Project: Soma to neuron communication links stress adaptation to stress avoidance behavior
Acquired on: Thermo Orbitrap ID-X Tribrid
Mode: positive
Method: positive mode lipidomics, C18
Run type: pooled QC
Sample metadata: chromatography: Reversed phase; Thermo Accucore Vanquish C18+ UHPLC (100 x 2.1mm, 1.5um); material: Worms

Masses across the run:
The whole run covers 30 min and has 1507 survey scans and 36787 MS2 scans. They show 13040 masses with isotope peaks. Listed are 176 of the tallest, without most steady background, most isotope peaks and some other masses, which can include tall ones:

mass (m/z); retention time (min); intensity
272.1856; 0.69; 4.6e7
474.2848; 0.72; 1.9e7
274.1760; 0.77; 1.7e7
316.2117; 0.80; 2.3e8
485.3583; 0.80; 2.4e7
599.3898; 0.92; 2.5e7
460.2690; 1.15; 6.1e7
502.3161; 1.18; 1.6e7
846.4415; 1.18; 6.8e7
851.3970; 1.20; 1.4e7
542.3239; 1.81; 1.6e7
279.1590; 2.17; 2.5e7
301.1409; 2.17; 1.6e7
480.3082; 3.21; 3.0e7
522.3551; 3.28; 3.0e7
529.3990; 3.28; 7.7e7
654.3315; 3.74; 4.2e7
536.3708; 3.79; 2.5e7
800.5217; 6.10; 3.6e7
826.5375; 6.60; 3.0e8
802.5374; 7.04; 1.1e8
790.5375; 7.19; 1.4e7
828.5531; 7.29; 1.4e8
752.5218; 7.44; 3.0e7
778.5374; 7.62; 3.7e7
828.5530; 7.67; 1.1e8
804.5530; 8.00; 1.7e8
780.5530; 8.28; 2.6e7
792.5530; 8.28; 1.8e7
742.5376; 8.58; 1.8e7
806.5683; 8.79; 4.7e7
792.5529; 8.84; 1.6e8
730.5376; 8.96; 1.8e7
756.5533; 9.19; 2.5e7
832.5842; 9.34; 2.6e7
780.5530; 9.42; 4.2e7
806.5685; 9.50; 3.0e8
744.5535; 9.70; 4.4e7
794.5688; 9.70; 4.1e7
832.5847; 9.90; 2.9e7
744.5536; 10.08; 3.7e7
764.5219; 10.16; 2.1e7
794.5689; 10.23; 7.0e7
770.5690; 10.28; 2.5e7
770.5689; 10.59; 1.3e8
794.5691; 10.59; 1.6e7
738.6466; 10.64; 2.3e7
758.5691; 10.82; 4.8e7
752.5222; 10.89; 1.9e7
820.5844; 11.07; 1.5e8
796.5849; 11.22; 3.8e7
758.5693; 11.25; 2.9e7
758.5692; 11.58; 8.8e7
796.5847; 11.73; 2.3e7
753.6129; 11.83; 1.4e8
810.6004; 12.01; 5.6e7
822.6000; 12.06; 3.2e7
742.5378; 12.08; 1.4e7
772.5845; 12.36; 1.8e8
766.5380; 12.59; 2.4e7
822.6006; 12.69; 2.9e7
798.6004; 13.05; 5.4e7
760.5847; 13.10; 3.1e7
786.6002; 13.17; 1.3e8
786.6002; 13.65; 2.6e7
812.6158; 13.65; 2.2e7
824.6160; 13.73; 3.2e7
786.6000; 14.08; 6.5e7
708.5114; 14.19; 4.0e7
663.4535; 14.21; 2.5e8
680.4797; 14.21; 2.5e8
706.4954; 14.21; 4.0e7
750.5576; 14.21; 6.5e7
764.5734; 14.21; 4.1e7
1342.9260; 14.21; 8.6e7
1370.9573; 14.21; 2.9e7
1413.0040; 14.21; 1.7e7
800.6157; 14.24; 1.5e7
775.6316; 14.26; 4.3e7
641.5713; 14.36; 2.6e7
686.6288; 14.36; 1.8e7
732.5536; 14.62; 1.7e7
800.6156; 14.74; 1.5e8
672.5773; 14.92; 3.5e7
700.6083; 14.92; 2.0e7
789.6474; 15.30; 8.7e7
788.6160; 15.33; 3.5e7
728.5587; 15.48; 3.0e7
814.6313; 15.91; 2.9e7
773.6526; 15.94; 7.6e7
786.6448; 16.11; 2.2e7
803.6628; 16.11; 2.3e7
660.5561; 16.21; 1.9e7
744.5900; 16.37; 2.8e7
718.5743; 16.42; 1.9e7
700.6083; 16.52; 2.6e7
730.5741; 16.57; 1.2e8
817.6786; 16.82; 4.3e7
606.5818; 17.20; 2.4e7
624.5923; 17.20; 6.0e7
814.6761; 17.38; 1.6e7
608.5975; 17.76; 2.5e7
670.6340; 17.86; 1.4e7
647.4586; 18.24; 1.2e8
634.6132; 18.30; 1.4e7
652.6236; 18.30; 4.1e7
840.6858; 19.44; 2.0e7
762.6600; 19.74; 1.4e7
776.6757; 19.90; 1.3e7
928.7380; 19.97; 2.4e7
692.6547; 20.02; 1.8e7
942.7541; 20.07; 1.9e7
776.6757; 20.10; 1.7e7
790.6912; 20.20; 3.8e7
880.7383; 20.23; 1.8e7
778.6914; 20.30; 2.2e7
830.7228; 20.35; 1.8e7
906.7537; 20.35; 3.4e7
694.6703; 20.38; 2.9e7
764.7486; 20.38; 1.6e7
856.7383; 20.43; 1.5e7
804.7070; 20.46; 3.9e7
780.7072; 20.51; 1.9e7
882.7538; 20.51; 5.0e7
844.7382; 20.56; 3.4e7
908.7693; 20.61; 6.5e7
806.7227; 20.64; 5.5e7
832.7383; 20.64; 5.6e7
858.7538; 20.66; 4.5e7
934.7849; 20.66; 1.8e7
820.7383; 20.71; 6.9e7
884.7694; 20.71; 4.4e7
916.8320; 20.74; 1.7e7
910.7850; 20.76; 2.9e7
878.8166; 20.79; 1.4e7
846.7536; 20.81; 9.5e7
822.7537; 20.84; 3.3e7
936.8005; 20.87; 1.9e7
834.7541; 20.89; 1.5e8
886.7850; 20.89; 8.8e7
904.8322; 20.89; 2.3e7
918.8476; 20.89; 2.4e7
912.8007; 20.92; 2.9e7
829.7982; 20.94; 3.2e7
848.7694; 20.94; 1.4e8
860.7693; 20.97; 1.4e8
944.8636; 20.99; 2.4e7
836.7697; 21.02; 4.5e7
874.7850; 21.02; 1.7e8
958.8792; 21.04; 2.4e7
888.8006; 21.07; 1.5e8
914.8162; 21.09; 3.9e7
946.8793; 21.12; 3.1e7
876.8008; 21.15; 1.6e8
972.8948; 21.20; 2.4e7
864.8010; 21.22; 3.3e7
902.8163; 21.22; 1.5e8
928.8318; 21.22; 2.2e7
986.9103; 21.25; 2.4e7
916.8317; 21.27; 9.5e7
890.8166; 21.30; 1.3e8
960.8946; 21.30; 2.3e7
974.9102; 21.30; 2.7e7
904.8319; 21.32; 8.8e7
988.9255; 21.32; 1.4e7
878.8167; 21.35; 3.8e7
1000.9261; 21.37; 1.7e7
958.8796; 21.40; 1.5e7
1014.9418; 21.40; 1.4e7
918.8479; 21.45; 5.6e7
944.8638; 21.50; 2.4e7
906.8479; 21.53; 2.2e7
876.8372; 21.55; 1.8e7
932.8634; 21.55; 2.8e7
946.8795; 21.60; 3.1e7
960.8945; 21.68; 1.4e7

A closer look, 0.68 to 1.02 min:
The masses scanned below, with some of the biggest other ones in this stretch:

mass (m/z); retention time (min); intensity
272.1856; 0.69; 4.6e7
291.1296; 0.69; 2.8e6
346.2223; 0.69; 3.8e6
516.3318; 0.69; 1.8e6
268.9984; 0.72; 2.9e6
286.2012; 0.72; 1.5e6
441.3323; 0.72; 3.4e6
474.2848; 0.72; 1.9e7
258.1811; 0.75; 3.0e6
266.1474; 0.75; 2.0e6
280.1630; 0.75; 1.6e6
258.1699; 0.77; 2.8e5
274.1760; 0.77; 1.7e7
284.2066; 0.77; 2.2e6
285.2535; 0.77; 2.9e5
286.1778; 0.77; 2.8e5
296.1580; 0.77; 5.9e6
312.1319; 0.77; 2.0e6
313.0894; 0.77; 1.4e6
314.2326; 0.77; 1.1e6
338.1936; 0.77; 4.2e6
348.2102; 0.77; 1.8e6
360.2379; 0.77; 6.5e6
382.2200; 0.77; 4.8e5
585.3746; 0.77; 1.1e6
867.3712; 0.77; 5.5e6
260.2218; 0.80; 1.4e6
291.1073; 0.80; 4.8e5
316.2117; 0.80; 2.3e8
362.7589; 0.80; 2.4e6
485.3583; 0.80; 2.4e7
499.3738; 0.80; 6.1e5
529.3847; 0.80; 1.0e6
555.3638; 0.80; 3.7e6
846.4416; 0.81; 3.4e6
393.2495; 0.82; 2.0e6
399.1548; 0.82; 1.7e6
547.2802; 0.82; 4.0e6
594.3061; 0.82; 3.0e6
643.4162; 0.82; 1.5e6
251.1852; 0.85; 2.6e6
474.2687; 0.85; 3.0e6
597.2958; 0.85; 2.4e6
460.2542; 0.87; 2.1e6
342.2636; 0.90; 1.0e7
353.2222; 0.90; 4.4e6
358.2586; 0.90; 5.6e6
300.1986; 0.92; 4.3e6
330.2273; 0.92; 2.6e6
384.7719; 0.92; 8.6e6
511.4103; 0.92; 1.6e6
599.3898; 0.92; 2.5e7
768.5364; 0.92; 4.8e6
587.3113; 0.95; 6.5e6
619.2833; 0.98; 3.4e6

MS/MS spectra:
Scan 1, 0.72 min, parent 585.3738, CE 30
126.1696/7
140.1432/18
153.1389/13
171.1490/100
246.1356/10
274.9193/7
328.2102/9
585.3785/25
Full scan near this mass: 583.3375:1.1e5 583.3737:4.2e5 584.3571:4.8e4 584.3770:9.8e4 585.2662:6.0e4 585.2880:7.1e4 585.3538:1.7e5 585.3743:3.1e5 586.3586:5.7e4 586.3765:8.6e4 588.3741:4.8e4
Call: Tentative formulas, best first: C30H53N2O9+ 0.17. Small ions: 171.1490 C9H19N2O+, 140.1432 C9H18N+.

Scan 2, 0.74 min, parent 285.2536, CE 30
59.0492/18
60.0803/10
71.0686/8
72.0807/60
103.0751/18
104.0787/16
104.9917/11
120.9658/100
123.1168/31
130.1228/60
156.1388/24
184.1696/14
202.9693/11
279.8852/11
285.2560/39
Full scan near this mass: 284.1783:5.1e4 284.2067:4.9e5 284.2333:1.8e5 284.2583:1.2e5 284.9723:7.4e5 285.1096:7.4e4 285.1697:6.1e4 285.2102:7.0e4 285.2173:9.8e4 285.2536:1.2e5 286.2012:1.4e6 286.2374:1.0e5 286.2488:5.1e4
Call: Best ion formula, uncertain: C16H33N2O2+. This ion alone may not settle the call. The spectrum may be mixed.

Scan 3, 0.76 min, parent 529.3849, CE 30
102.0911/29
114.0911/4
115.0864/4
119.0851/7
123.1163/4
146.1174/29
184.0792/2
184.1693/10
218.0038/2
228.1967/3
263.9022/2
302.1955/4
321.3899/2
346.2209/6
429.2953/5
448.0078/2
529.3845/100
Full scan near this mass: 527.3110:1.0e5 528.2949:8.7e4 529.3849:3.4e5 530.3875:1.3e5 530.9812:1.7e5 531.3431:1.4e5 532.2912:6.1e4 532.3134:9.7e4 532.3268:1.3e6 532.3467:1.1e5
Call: Assigned product ions: 184.1693 C11H22NO+, 146.1174 C7H16NO2+, 102.0911 C5H12NO+. Ion formula C28H53N2O7+; adduct and structure open.

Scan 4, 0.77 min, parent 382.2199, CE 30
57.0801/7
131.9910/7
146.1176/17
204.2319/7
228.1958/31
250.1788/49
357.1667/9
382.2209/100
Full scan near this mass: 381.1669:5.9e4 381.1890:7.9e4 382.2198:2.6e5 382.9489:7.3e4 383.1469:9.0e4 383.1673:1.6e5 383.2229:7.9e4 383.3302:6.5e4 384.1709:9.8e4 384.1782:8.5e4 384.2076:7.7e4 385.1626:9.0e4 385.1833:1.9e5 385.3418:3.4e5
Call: Ion formula C18H33NNaO6+; adduct and structure open. This ion alone may not settle the call.

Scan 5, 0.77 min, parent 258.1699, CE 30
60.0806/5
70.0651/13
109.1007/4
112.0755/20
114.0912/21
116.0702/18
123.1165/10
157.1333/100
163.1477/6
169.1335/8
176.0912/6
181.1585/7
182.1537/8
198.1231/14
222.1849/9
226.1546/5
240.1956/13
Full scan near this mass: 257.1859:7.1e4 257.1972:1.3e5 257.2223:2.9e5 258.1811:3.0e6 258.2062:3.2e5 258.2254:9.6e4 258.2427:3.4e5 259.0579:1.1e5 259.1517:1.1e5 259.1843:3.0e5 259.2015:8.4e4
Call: Small ions: 123.1165 C9H15+, 116.0702 C5H10NO2+, 114.0912 C6H12NO+, 112.0755 C6H10NO+, 70.0651 C4H8N+. The spectrum may be mixed.

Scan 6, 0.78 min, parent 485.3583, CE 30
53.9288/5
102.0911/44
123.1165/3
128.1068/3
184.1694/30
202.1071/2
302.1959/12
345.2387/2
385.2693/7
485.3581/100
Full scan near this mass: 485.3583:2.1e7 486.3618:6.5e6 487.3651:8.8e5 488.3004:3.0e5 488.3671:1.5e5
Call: Fragments: 385.2693 C20H37N2O5+, 302.1959 C15H28NO5+, 184.1694 C11H22NO+, 102.0911 C5H12NO+. Ion formula C26H49N2O6+; adduct and structure open. Likely class: Piperidines.

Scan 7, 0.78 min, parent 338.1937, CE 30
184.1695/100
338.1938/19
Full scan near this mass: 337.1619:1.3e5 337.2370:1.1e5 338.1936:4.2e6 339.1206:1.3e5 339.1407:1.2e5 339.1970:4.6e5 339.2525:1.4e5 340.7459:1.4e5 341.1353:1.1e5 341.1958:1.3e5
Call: Tentatively COC(=O)CCC(=O)OCCN1C(C)(C)CC(O)CC1(C)C or a related isomer (C16H29NO5, [M+Na]+). This ion alone may not settle the call.

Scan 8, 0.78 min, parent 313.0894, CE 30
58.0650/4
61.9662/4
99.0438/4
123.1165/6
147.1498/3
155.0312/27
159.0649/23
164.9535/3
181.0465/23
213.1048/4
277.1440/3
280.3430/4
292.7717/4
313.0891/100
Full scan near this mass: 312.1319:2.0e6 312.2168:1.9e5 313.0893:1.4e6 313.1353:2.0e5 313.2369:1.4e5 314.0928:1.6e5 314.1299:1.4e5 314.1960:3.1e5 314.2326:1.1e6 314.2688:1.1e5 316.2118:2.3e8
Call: Assigned ions: 181.0465 C7H10NaO4+, 159.0649 C7H11O4+, 155.0312 C5H8NaO4+, 123.1165 C9H15+, 99.0438 C5H7O2+. Ion C12H18NaO8+, likely [M+Na]+ of C12H18O8; structure open.
Possible structures for C12H18O8 [M+Na]+ (probability): 2-(2-acetyloxypropanoyloxy)ethyl 2-acetyloxypropanoate, CC(=O)OC(C)C(=O)OCCOC(=O)C(C)OC(C)=O 0.13; COC(=O)CCC(=O)OCCOC(=O)CCC(=O)OC 0.08; none of these 0.79

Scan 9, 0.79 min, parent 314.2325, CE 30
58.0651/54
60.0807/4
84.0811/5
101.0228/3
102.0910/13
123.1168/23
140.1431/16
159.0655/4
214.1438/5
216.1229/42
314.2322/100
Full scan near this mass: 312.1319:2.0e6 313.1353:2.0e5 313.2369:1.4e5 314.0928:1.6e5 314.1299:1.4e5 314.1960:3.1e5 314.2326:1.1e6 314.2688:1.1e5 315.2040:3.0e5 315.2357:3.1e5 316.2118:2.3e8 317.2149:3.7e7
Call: Peaks explained: 216.1229 C10H18NO4+, 58.0651 C3H8N+. Ion formula C17H32NO4+; adduct and structure open.

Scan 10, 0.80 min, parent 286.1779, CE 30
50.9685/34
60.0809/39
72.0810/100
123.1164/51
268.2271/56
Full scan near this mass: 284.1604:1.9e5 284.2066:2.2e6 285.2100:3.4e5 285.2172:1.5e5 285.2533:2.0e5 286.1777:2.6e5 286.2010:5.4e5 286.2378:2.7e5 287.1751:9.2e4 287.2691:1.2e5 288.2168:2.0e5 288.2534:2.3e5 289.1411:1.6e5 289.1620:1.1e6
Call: Best ion formula, uncertain: C16H25NNaO2+. This ion alone may not settle the call. The spectrum may be mixed.

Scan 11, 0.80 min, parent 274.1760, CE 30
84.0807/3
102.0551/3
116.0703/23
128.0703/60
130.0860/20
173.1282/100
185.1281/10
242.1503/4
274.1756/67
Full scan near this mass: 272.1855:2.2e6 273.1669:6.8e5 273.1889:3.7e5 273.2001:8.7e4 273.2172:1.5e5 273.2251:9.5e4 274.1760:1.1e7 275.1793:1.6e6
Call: Peaks explained: 242.1503 C11H20N3O3+, 185.1281 C9H17N2O2+, 173.1282 C8H17N2O2+, 130.0860 C6H12NO2+, 128.0703 C6H10NO2+, 116.0703 C5H10NO2+. Best ion formula, uncertain: C12H24N3O4+.

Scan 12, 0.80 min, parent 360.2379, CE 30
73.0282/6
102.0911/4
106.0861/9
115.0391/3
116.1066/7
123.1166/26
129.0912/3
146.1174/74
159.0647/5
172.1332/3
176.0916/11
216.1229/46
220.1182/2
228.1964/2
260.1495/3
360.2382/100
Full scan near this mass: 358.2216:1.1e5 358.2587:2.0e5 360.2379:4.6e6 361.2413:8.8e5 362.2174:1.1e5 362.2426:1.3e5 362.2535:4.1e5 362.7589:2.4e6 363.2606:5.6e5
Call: Assigned product ions: 216.1229 C10H18NO4+, 176.0916 C7H14NO4+, 146.1174 C7H16NO2+, 123.1166 C9H15+, 116.1066 C6H14NO+, 106.0861 C4H12NO2+. Ion C18H34NO6+, likely [M+H]+ of C18H33NO6; structure open.
Possible structures for C18H33NO6 [M+H]+ (probability): COC(=O)CCC(=O)OC1CC(C)(C)N(OCC(C)(C)O)C(C)(C)C1 0.34; CC(C)(O)CON1C(C)(C)CC(OC(=O)CCCC(=O)O)CC1(C)C 0.11; none of these 0.55

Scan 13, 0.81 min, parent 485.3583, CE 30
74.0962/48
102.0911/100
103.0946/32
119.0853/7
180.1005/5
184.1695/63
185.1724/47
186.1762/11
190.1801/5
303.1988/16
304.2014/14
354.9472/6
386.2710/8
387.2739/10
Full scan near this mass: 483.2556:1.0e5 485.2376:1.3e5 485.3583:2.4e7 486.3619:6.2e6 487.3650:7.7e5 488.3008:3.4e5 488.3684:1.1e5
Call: Fragment formulas: 387.2739 C21H39O6+, 184.1695 C11H22NO+, 102.0911 C5H12NO+, 74.0962 C4H12N+. Best ion formula, uncertain: C26H49N2O6+.
Possible structures for C26H48N2O6 [M+H]+ (probability): CC1(C)CC(OC(=O)CCC(=O)OC2CC(C)(C)N(CCO)C(C)(C)C2)CC(C)(C)N1CCO 0.11; none of these 0.89

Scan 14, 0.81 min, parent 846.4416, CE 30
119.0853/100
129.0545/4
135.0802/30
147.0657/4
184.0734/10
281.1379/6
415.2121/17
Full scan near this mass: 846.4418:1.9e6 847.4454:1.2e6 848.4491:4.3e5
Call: Best ion formula, uncertain: C48H64NO12+. This ion alone may not settle the call.

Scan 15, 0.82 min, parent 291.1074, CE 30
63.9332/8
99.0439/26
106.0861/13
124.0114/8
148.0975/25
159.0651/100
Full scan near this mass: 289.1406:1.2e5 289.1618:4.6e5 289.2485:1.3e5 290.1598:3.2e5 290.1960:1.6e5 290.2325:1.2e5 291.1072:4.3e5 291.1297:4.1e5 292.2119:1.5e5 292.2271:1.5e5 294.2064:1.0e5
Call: Comes out with scan 8, and the two masses fit one molecule, C12H18O8, as [M+Na]+ there and [M+H]+ here. The ion is then C12H19O8+.

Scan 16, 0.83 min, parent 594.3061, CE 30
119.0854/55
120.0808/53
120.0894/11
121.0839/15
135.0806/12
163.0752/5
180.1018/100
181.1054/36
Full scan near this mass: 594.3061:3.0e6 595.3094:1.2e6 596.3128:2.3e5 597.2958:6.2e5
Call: Small ions: 135.0806 C9H11O+, 120.0808 C8H10N+, 119.0854 C9H11+.

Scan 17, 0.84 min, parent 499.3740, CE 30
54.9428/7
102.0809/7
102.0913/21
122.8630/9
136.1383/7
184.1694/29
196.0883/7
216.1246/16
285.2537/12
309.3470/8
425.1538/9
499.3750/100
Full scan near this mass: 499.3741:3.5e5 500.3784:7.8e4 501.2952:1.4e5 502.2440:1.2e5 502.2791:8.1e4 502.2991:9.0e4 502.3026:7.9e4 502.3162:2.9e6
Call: Best ion formula, uncertain: C27H51N2O6+. A better scan would help confirm this.

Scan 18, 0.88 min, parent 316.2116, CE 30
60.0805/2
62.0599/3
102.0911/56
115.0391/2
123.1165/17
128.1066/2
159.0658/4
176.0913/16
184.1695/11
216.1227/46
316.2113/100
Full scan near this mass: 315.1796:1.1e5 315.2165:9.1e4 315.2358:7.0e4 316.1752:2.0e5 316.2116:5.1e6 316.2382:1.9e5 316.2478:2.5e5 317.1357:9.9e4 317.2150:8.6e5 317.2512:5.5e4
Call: Appears at about the same time as scan 7, and the two masses fit one molecule, C16H29NO5, as [M+Na]+ there and [M+H]+ here. Assigned ions: 216.1227 C10H18NO4+, 176.0913 C7H14NO4+, 123.1165 C9H15+, 102.0911 C5H12NO+. Tentatively COC(=O)CCC(=O)OCCN1C(C)(C)CC(O)CC1(C)C or a related isomer (C16H29NO5, [M+H]+).
Possible structures for C16H29NO5 [M+H]+ (probability): COC(=O)CCC(=O)OCCN1C(C)(C)CC(O)CC1(C)C 0.33; C=C(CC(=O)OC)OOCCN1C(C)(C)CC(O)CC1(C)C 0.13; CC1(C)CC(O)CC(C)(C)N1CCOC(=O)CCCC(=O)O (in silico) 0.04; none of these 0.50

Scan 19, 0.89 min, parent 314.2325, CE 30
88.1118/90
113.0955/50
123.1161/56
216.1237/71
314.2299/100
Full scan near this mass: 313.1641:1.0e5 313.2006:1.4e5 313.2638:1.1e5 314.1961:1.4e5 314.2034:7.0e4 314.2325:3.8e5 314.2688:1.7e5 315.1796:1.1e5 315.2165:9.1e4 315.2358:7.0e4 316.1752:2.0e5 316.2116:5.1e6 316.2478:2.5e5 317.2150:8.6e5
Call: Assigned ions: 123.1161 C9H15+, 113.0955 C7H13O+, 88.1118 C5H14N+. Best ion formula, uncertain: C17H32NO4+.

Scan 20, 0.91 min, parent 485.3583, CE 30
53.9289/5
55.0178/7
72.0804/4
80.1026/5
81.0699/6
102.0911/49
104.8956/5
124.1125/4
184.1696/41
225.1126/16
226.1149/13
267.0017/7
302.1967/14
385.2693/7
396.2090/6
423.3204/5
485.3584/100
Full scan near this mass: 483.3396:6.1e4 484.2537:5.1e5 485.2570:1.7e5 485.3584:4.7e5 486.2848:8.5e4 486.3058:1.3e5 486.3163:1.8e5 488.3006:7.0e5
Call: Fragments: 385.2693 C20H37N2O5+, 225.1126 C12H17O4+, 184.1696 C11H22NO+, 102.0911 C5H12NO+. Ion C26H49N2O6+, likely [M+H]+ of C26H48N2O6; structure open.
Possible structures for C26H48N2O6 [M+H]+ (probability): CC1(C)CC(OC(=O)CCC(=O)OC2CC(C)(C)N(CCO)C(C)(C)C2)CC(C)(C)N1CCO 0.18; CCON1C(C)(C)CC(OC(=O)CCC(=O)OC2CC(C)(C)N(OCC)C(C)(C)C2)CC1(C)C 0.08; none of these 0.74

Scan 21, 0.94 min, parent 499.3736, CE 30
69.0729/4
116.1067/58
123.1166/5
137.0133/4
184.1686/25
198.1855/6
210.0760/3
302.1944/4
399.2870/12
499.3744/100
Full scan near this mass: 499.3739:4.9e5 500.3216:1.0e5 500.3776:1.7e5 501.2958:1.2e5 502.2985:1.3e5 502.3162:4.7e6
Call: Ion C27H51N2O6+, likely [M+H]+ of C27H50N2O6; structure open.

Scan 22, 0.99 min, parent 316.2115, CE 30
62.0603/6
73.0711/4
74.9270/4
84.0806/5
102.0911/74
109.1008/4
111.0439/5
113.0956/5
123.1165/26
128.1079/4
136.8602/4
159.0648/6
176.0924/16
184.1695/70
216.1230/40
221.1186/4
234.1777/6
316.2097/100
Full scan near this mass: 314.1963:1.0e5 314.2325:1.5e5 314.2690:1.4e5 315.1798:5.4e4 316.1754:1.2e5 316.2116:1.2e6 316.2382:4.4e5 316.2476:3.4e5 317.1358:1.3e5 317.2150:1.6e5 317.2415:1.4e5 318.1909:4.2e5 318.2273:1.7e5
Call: This mass peaks at the same time as that of scan 7, and the two masses fit one molecule, C16H29NO5, as [M+Na]+ there and [M+H]+ here. Assigned ions: 184.1695 C11H22NO+, 102.0911 C5H12NO+. Tentatively COC(=O)CCC(=O)OCCN1C(C)(C)CC(O)CC1(C)C or a related isomer (C16H29NO5, [M+H]+).
Possible structures for C16H29NO5 [M+H]+ (probability): COC(=O)CCC(=O)OCCN1C(C)(C)CC(O)CC1(C)C 0.33; C=C(CC(=O)OC)OOCCN1C(C)(C)CC(O)CC1(C)C 0.13; CC1(C)CC(O)CC(C)(C)N1CCOC(=O)CCCC(=O)O (in silico) 0.04; none of these 0.50

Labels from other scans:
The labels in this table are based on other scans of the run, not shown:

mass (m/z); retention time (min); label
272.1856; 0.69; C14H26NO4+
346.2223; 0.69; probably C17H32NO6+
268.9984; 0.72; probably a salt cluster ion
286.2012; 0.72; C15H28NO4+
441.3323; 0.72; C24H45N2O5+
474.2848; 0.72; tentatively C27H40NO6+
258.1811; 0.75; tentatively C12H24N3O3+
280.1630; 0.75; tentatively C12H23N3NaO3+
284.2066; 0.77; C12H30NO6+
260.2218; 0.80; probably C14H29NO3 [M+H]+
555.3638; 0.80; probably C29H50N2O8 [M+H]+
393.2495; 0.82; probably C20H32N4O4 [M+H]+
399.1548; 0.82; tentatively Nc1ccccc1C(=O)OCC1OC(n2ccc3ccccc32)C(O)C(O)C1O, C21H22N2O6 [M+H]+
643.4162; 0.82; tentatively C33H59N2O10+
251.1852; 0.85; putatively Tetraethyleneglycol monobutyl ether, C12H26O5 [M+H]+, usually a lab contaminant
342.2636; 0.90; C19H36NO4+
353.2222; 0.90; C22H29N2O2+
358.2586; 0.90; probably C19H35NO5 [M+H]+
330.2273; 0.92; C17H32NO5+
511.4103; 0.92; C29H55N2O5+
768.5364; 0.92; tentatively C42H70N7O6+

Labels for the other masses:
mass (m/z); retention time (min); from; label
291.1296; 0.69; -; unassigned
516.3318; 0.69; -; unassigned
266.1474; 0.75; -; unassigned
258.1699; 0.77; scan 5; unassigned
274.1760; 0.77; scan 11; tentatively C12H24N3O4+, which with 296.1580 and 312.1319 fits [M+H]+ of C12H23N3O4
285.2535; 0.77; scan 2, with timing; C16H33N2O2+, probably an in-source fragment of the molecule that gives 499.3738 (C27H50N2O6)
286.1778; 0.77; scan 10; tentatively C16H25NNaO2+ (the spectrum may be mixed)
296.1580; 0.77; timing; probably [M+Na]+ of the molecule that gives 274.1760 (tentatively C12H23N3O4)
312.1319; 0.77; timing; probably [M+K]+ of the molecule that gives 274.1760 (tentatively C12H23N3O4)
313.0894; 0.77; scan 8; probably C12H18O8 [M+Na]+
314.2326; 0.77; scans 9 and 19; C17H32NO4+
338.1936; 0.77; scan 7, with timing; probably [M+Na]+ of the molecule that gives 316.2117 (tentatively COC(=O)CCC(=O)OCCN1C(C)(C)CC(O)CC1(C)C or an isomer), usually a lab contaminant
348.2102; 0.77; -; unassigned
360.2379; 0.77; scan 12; probably C18H33NO6 [M+H]+
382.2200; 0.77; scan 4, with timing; probably [M+Na]+ of the molecule that gives 360.2379 (C18H33NO6)
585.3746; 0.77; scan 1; unassigned
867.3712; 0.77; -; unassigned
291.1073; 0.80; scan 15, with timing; probably [M+H]+ of the molecule that gives 313.0894 (C12H18O8)
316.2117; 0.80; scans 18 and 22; tentatively COC(=O)CCC(=O)OCCN1C(C)(C)CC(O)CC1(C)C or an isomer, C16H29NO5 [M+H]+, usually a lab contaminant
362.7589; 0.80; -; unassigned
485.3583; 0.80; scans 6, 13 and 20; probably C26H48N2O6 [M+H]+
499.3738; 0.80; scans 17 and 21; probably C27H50N2O6 [M+H]+
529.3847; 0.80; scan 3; C28H53N2O7+
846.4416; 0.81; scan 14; tentatively C48H64NO12+
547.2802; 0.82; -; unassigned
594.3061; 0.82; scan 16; unassigned
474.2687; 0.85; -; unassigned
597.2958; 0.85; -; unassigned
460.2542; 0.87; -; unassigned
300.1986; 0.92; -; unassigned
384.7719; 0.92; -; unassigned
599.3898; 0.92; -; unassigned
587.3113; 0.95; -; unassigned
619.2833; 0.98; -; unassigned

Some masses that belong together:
- At 0.77 min, 2 masses probably come from one molecule, C18H33NO6: 360.2379 [M+H]+ and 382.2200 [M+Na]+.
- At 0.77 min, 2 masses probably come from one molecule, C12H18O8: 313.0894 [M+Na]+ and 291.1073 [M+H]+.
- At 0.77 min, 3 masses probably come from one molecule, C12H23N3O4: 274.1760 [M+H]+, 296.1580 [M+Na]+ and 312.1319 [M+K]+.
- At 0.80 min, 2 masses probably come from one molecule, tentatively COC(=O)CCC(=O)OCCN1C(C)(C)CC(O)CC1(C)C or an isomer (C16H29NO5), usually a lab contaminant: 316.2117 [M+H]+ and 338.1936 [M+Na]+.
- At 0.80 min, 2 masses probably come from one molecule, C27H50N2O6: 499.3738 [M+H]+ and 285.2535 fragment.